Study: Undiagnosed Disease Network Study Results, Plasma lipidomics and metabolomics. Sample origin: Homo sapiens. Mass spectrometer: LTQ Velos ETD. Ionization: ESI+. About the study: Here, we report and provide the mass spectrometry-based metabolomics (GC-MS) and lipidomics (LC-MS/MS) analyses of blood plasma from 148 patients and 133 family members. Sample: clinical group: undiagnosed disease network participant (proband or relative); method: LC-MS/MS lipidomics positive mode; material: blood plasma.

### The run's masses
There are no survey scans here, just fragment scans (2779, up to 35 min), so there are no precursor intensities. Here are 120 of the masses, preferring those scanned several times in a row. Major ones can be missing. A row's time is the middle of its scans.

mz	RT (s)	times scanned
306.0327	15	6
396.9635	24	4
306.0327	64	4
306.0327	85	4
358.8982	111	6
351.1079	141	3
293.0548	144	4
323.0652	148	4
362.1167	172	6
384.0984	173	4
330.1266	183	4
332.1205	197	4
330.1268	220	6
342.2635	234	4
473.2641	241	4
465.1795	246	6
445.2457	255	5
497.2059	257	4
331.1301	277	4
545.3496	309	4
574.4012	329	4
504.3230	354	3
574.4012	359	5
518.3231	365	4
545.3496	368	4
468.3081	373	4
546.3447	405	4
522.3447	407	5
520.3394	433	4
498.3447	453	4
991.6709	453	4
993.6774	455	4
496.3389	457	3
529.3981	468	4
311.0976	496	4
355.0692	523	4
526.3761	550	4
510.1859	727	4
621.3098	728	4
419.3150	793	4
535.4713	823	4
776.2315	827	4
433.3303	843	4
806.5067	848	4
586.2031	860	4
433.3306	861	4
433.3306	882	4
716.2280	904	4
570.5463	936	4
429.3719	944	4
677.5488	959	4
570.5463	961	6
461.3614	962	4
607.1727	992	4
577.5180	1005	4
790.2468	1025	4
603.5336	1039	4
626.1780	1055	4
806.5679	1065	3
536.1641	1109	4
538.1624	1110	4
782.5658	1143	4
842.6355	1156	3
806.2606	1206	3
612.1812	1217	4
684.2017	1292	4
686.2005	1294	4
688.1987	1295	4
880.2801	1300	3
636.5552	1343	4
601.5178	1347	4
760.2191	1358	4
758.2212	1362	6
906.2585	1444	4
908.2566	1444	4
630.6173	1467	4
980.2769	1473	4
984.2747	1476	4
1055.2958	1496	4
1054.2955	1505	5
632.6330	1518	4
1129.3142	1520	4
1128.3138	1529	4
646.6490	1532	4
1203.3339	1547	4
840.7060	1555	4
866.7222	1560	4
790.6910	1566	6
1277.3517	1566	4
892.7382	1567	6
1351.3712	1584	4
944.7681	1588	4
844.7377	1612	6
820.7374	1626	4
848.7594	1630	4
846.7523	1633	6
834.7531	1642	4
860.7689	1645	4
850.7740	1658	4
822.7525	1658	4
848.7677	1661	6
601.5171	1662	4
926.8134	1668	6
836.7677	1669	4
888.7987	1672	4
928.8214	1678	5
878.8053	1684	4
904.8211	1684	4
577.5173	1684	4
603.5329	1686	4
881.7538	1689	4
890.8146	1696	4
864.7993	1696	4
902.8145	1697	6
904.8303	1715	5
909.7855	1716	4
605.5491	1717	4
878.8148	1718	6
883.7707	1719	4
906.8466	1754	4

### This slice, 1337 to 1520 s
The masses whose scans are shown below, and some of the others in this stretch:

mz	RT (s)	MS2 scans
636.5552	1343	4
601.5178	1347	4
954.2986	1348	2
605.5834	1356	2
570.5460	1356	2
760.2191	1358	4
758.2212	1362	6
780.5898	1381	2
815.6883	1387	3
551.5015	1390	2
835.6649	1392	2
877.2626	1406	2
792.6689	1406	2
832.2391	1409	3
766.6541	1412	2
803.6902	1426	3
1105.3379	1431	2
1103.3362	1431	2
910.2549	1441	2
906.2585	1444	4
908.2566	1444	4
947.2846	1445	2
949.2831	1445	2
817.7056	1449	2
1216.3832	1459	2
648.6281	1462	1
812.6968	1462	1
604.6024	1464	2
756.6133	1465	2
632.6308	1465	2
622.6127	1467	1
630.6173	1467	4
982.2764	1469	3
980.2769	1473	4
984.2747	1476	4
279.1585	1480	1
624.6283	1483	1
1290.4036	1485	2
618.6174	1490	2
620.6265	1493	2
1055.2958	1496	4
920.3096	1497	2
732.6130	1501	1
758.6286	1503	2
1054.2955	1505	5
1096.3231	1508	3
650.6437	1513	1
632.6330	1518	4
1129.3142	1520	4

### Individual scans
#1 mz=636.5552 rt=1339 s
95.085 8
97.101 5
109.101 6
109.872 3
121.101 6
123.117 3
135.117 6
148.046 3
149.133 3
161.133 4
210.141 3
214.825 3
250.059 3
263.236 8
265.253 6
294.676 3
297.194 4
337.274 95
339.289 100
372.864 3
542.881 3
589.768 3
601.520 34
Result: DG 18:1_18:2, C39H70O5, [M+NH4]+; diacylglycerol by its class-specific fragments.
Peak formulas, by exact mass: 601.520 C39H69O4+ loss of H2O + NH3; 339.289 C21H39O3+; 337.274 C21H37O3+; 265.253 C18H33O+; 263.236 C18H31O+; 135.117 C10H15+; 121.101 C9H13+; 109.101 C8H13+; 97.101 C7H13+; 95.085 C7H11+

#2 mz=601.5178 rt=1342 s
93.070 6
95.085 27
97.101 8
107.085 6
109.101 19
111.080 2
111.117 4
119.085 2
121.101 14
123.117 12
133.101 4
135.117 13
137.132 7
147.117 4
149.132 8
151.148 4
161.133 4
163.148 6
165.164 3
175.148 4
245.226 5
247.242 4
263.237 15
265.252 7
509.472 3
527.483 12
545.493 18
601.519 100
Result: Elutes with scan 1, and together they fit one molecule, C39H70O5, as [M+NH4]+ there and [M+H-H2O]+ here. The ion is then C39H69O4+.
Peak formulas, by exact mass: 601.519 C39H69O4+ (precursor); 545.493 C36H65O3+ loss of C3H4O; 527.483 C36H63O2+ loss of C3H6O2; 509.472 C36H61O+ loss of C3H8O3; 265.252 C18H33O+; 263.237 C18H31O+; 247.242 C18H31+; 245.226 C18H29+; 175.148 C13H19+; 165.164 C12H21+; 163.148 C12H19+; 161.133 C12H17+; 151.148 C11H19+; 149.132 C11H17+; 147.117 C11H15+; 137.132 C10H17+; 135.117 C10H15+; 133.101 C10H13+; 123.117 C9H15+; 121.101 C9H13+; 119.085 C9H11+; 111.117 C8H15+; 111.080 C7H11O+; 109.101 C8H13+; 107.085 C8H11+; 97.101 C7H13+; 95.085 C7H11+; 93.070 C7H9+

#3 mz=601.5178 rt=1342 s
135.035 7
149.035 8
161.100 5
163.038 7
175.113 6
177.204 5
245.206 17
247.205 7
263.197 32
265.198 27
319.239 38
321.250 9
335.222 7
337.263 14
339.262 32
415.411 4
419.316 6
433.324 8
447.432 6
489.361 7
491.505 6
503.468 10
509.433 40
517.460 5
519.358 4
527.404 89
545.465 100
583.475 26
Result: Appears at about the same time as scan 1, and the two masses fit one molecule, C39H70O5, as [M+NH4]+ there and [M+H-H2O]+ here. The ion is then C39H69O4+.

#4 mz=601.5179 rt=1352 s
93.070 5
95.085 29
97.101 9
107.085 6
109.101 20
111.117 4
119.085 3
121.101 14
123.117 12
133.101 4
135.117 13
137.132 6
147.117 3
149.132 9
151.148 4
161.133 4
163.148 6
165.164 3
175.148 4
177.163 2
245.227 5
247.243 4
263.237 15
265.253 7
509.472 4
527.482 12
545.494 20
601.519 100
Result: This mass peaks at the same time as that of scan 1, and the two masses fit one molecule, C39H70O5, as [M+NH4]+ there and [M+H-H2O]+ here. So this ion is probably C39H69O4+.
Peak formulas, by exact mass: 601.519 C39H69O4+ (precursor); 545.494 C36H65O3+ loss of C3H4O; 527.482 C36H63O2+ loss of C3H6O2; 509.472 C36H61O+ loss of C3H8O3; 265.253 C18H33O+; 263.237 C18H31O+; 247.243 C18H31+; 245.227 C18H29+; 177.163 C13H21+; 175.148 C13H19+; 165.164 C12H21+; 163.148 C12H19+; 161.133 C12H17+; 151.148 C11H19+; 149.132 C11H17+; 147.117 C11H15+; 137.132 C10H17+; 135.117 C10H15+; 133.101 C10H13+; 123.117 C9H15+; 121.101 C9H13+; 119.085 C9H11+; 111.117 C8H15+; 109.101 C8H13+; 107.085 C8H11+; 97.101 C7H13+; 95.085 C7H11+; 93.070 C7H9+

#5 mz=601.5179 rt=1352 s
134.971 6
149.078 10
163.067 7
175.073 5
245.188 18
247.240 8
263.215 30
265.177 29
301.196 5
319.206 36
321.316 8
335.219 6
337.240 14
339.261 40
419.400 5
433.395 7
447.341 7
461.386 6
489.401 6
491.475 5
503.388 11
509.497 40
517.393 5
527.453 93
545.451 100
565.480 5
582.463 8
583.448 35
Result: This mass peaks at the same time as that of scan 1, and together they fit one molecule, C39H70O5, as [M+NH4]+ there and [M+H-H2O]+ here. So this ion is probably C39H69O4+.

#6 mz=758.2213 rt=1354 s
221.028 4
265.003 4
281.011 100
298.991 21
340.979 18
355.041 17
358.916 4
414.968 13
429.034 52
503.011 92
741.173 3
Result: Likely siloxane background ion. A better scan would help confirm this. (p = 0.93)

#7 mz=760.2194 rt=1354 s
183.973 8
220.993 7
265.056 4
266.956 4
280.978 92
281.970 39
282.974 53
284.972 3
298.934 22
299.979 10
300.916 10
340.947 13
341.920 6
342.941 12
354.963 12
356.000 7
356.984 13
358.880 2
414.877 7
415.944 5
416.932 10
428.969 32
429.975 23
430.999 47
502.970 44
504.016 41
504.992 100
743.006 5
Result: Likely siloxane background ion. A better scan would help confirm this. (p = 0.93)

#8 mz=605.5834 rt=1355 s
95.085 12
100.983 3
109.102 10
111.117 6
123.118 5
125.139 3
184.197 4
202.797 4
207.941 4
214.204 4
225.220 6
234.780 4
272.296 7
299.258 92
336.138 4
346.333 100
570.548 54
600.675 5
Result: Mass differences fit H2O + NH3 to 570.548. Low-mass fragments fit 111.117 C8H15+, 109.102 C8H13+, 95.085 C7H11+.

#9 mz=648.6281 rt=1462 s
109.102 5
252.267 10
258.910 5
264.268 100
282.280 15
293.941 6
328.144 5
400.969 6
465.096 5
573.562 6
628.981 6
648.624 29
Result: Level 3: Cer 18:1;O2/24:1 | C42H81NO3 | [M+H]+.
Peak formulas, by exact mass: 648.624 C42H82NO3+ (precursor); 573.562 C39H73O2+ loss of C3H9NO; 282.280 C18H36NO+; 264.268 C18H34N+; 252.267 C17H34N+; 109.102 C8H13+

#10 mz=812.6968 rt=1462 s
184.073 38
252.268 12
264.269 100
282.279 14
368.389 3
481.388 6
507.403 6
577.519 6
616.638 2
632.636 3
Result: [M+H]+ of HexCer 18:1;O2/24:0, C48H93NO8 (rule-based lipid annotation). Double-bond positions are not determined.
Peak formulas, by exact mass: 577.519 C37H69O4+; 481.388 C29H53O5+; 282.279 C18H36NO+; 264.269 C18H34N+; 252.268 C17H34N+

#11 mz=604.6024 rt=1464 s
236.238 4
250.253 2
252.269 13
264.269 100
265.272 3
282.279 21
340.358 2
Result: Fragments are those of a ceramide. Mass fits Cer 18:1;O2/22:0, C40H79NO3, as [M+H-H2O]+.
Peak formulas, by exact mass: 282.279 C18H36NO+; 264.269 C18H34N+; 252.269 C17H34N+

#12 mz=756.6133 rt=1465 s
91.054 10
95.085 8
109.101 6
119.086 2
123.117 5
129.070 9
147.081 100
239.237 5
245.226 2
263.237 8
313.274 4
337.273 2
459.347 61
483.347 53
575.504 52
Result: Likely formula C47H78O6 ([M+NH4]+, ion C47H82NO6+). (p = 0.96).
Candidates for C47H78O6 [M+NH4]+, with the chance of each: 8% CCCCCC=CCC=CCCCCCCCC(=O)OCC(COC(=O)CCCc1ccccc1)OC(=O)CCCCCCCCCCCCCCC (in silico); 5% CCCCCC=CCC=CCCCCCCCC(=O)OC(COC(=O)CCCCCCCCCCCCCCC)COC(=O)CCCc1ccccc1 (in silico); 87% not listed
Peak formulas, by exact mass: 575.504 C37H67O4+; 483.347 C31H47O4+; 459.347 C29H47O4+; 313.274 C19H37O3+; 263.237 C18H31O+; 239.237 C16H31O+; 147.081 C10H11O+; 129.070 C10H9+; 123.117 C9H15+; 109.101 C8H13+; 95.085 C7H11+; 91.054 C7H7+

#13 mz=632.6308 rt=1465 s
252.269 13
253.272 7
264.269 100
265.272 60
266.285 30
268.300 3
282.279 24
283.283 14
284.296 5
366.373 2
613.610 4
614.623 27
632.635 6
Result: Fragments are those of a ceramide. Mass fits Cer 18:1;O2/24:0, C42H83NO3, as [M+H-H2O]+. Double-bond positions are not determined.
Peak formulas, by exact mass: 632.635 C42H82NO2+ (precursor); 614.623 C42H80NO+ loss of H2O; 284.296 C18H38NO+; 282.279 C18H36NO+; 266.285 C18H36N+; 264.269 C18H34N+; 252.269 C17H34N+

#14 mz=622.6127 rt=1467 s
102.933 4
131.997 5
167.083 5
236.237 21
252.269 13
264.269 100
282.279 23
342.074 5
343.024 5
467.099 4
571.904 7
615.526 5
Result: The fragments point to ceramide: Cer 18:1;O2/22:0, C40H79NO3, [M+H]+.
Peak formulas, by exact mass: 282.279 C18H36NO+; 264.269 C18H34N+; 252.269 C17H34N+; 236.237 C16H30N+

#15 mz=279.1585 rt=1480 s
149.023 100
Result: Likely formula C16H22O4 ([M+H]+, ion C16H23O4+). (p = 0.91).
Candidates for C16H22O4 [M+H]+, with the chance of each: 29% Dibutyl phthalate, CCCCOC(=O)c1ccccc1C(=O)OCCCC; 7% Octyl hydrogen phthalate, CCCCCCCCOC(=O)c1ccccc1C(=O)O; 7% Diisobutyl phthalate, CC(C)COC(=O)c1ccccc1C(=O)OCC(C)C; 57% not listed
Peak formulas, by exact mass: 149.023 C8H5O3+

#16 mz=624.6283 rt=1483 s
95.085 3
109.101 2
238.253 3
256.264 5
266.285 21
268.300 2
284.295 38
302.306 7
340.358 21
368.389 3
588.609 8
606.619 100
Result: C40H81NO3, seen as [M+H]+: Cer 40:0;O2.
Peak formulas, by exact mass: 606.619 C40H80NO2+ loss of H2O; 588.609 C40H78NO+ loss of 2 H2O; 368.389 C24H50NO+; 340.358 C22H46NO+; 302.306 C18H40NO2+; 284.295 C18H38NO+; 268.300 C18H38N+; 266.285 C18H36N+; 256.264 C16H34NO+; 238.253 C16H32N+; 109.101 C8H13+; 95.085 C7H11+

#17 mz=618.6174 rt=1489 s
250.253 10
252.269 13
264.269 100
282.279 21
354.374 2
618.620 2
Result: The fragments point to ceramide: Cer 18:1;O2/23:0, C41H81NO3, [M+H-H2O]+.
Peak formulas, by exact mass: 618.620 C41H80NO2+ (precursor); 282.279 C18H36NO+; 264.269 C18H34N+; 252.269 C17H34N+; 250.253 C17H32N+

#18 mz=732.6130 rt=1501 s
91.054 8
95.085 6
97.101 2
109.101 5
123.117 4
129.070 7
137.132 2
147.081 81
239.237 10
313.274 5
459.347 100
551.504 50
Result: Likely formula C45H78O6 ([M+NH4]+, ion C45H82NO6+). (p = 0.98). Likely class: Glycerolipids.
Candidates for C45H78O6 [M+NH4]+, with the chance of each: 11% CCCCCCCCCCCCCCCC(=O)OCC(COC(=O)CCCc1ccccc1)OC(=O)CCCCCCCCCCCCCCC (in silico); 8% CCCCCCCCCCCCCCCC(=O)OCC(COC(=O)CCCCCCCCCCCCCCC)OC(=O)CCCc1ccccc1 (in silico); 81% not listed
Peak formulas, by exact mass: 551.504 C35H67O4+; 459.347 C29H47O4+; 313.274 C19H37O3+; 239.237 C16H31O+; 147.081 C10H11O+; 129.070 C10H9+; 109.101 C8H13+; 95.085 C7H11+; 91.054 C7H7+

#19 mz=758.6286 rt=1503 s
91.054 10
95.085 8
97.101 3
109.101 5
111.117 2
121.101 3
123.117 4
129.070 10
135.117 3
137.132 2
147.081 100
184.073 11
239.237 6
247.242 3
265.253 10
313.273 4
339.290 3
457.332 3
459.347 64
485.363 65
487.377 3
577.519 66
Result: Likely formula C47H80O6 ([M+NH4]+, ion C47H84NO6+). (p = 0.99). Likely class: Glycerolipids.
Candidates for C47H80O6 [M+NH4]+, with the chance of each: 5% CCCCCCCCC=CCCCCCCCC(=O)OC(COC(=O)CCCCCCCCCCCCCCC)COC(=O)CCCc1ccccc1 (in silico); 4% CCCCCCCCC=CCCCCCCCC(=O)OCC(COC(=O)CCCCCCCCCCCCCCC)OC(=O)CCCc1ccccc1 (in silico); 4% CCCCCCCCC=CCCCCCCCC(=O)OCC(COC(=O)CCCc1ccccc1)OC(=O)CCCCCCCCCCCCCCC (in silico); 87% not listed
Peak formulas, by exact mass: 577.519 C37H69O4+; 485.363 C31H49O4+; 459.347 C29H47O4+; 265.253 C18H33O+; 239.237 C16H31O+; 147.081 C10H11O+; 129.070 C10H9+; 109.101 C8H13+; 95.085 C7H11+; 91.054 C7H7+

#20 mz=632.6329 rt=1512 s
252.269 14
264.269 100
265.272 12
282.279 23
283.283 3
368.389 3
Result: Ion formula C42H82NO2+; adduct and structure open. (p = 1.00). Likely class: Sphingolipids.
Peak formulas, by exact mass: 282.279 C18H36NO+; 264.269 C18H34N+; 252.269 C17H34N+

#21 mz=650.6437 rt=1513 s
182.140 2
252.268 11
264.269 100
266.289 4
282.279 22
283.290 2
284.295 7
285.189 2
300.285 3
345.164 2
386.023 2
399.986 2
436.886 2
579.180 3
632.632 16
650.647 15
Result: Level 3: Cer 18:1;O2/24:0 | C42H83NO3 | [M+H]+. Double-bond positions are not determined.
Peak formulas, by exact mass: 650.647 C42H84NO3+ (precursor); 632.632 C42H82NO2+ loss of H2O; 284.295 C18H38NO+; 282.279 C18H36NO+; 264.269 C18H34N+; 252.268 C17H34N+

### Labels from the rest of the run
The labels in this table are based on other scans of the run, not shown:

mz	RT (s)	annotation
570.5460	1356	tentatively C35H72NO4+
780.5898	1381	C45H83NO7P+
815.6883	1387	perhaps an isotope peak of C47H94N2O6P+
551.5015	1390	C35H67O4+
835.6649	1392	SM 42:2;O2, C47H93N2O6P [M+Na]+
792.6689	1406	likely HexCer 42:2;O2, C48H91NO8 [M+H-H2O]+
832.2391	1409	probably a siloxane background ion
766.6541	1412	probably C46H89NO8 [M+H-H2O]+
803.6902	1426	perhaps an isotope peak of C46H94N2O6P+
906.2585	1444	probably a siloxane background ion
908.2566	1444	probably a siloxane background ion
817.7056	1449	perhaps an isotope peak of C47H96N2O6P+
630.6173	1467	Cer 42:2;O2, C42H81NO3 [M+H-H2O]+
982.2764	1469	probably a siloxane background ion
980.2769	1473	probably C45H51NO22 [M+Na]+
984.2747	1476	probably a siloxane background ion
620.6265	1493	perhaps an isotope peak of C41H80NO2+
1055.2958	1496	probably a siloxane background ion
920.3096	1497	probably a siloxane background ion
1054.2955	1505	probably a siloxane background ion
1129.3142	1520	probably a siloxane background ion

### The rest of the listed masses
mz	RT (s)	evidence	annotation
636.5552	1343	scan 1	DG 18:1_18:2, C39H70O5 [M+NH4]+
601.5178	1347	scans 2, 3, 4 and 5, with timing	probably [M+H-H2O]+ of the molecule that gives 636.5552 (DG 18:1_18:2)
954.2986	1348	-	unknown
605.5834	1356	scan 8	unknown
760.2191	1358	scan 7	probably a siloxane background ion
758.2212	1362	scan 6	probably a siloxane background ion
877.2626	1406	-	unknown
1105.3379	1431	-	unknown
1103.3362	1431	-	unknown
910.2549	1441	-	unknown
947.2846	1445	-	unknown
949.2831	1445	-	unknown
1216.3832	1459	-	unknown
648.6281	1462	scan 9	Cer 18:1;O2/24:1, C42H81NO3 [M+H]+
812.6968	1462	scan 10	HexCer 18:1;O2/24:0, C48H93NO8 [M+H]+
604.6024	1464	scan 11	Cer 18:1;O2/22:0, C40H79NO3 [M+H-H2O]+
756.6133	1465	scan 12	probably C47H78O6 [M+NH4]+
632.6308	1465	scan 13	Cer 18:1;O2/24:0, C42H83NO3 [M+H-H2O]+
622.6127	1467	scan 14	Cer 18:1;O2/22:0, C40H79NO3 [M+H]+
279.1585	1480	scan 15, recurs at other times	probably C16H22O4 [M+H]+ (perhaps background, or a peak's tail)
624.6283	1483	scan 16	putatively Cer 40:0;O2, C40H81NO3 [M+H]+
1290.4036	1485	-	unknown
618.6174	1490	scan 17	Cer 18:1;O2/23:0, C41H81NO3 [M+H-H2O]+
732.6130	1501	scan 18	probably C45H78O6 [M+NH4]+
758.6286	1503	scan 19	probably C47H80O6 [M+NH4]+
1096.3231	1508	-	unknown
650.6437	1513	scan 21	Cer 18:1;O2/24:0, C42H83NO3 [M+H]+
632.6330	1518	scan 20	C42H82NO2+

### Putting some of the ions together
- At 1343 s, 2 masses probably come from one molecule, DG 18:1_18:2 (C39H70O5): 636.5552 [M+NH4]+ and 601.5178 [M+H-H2O]+.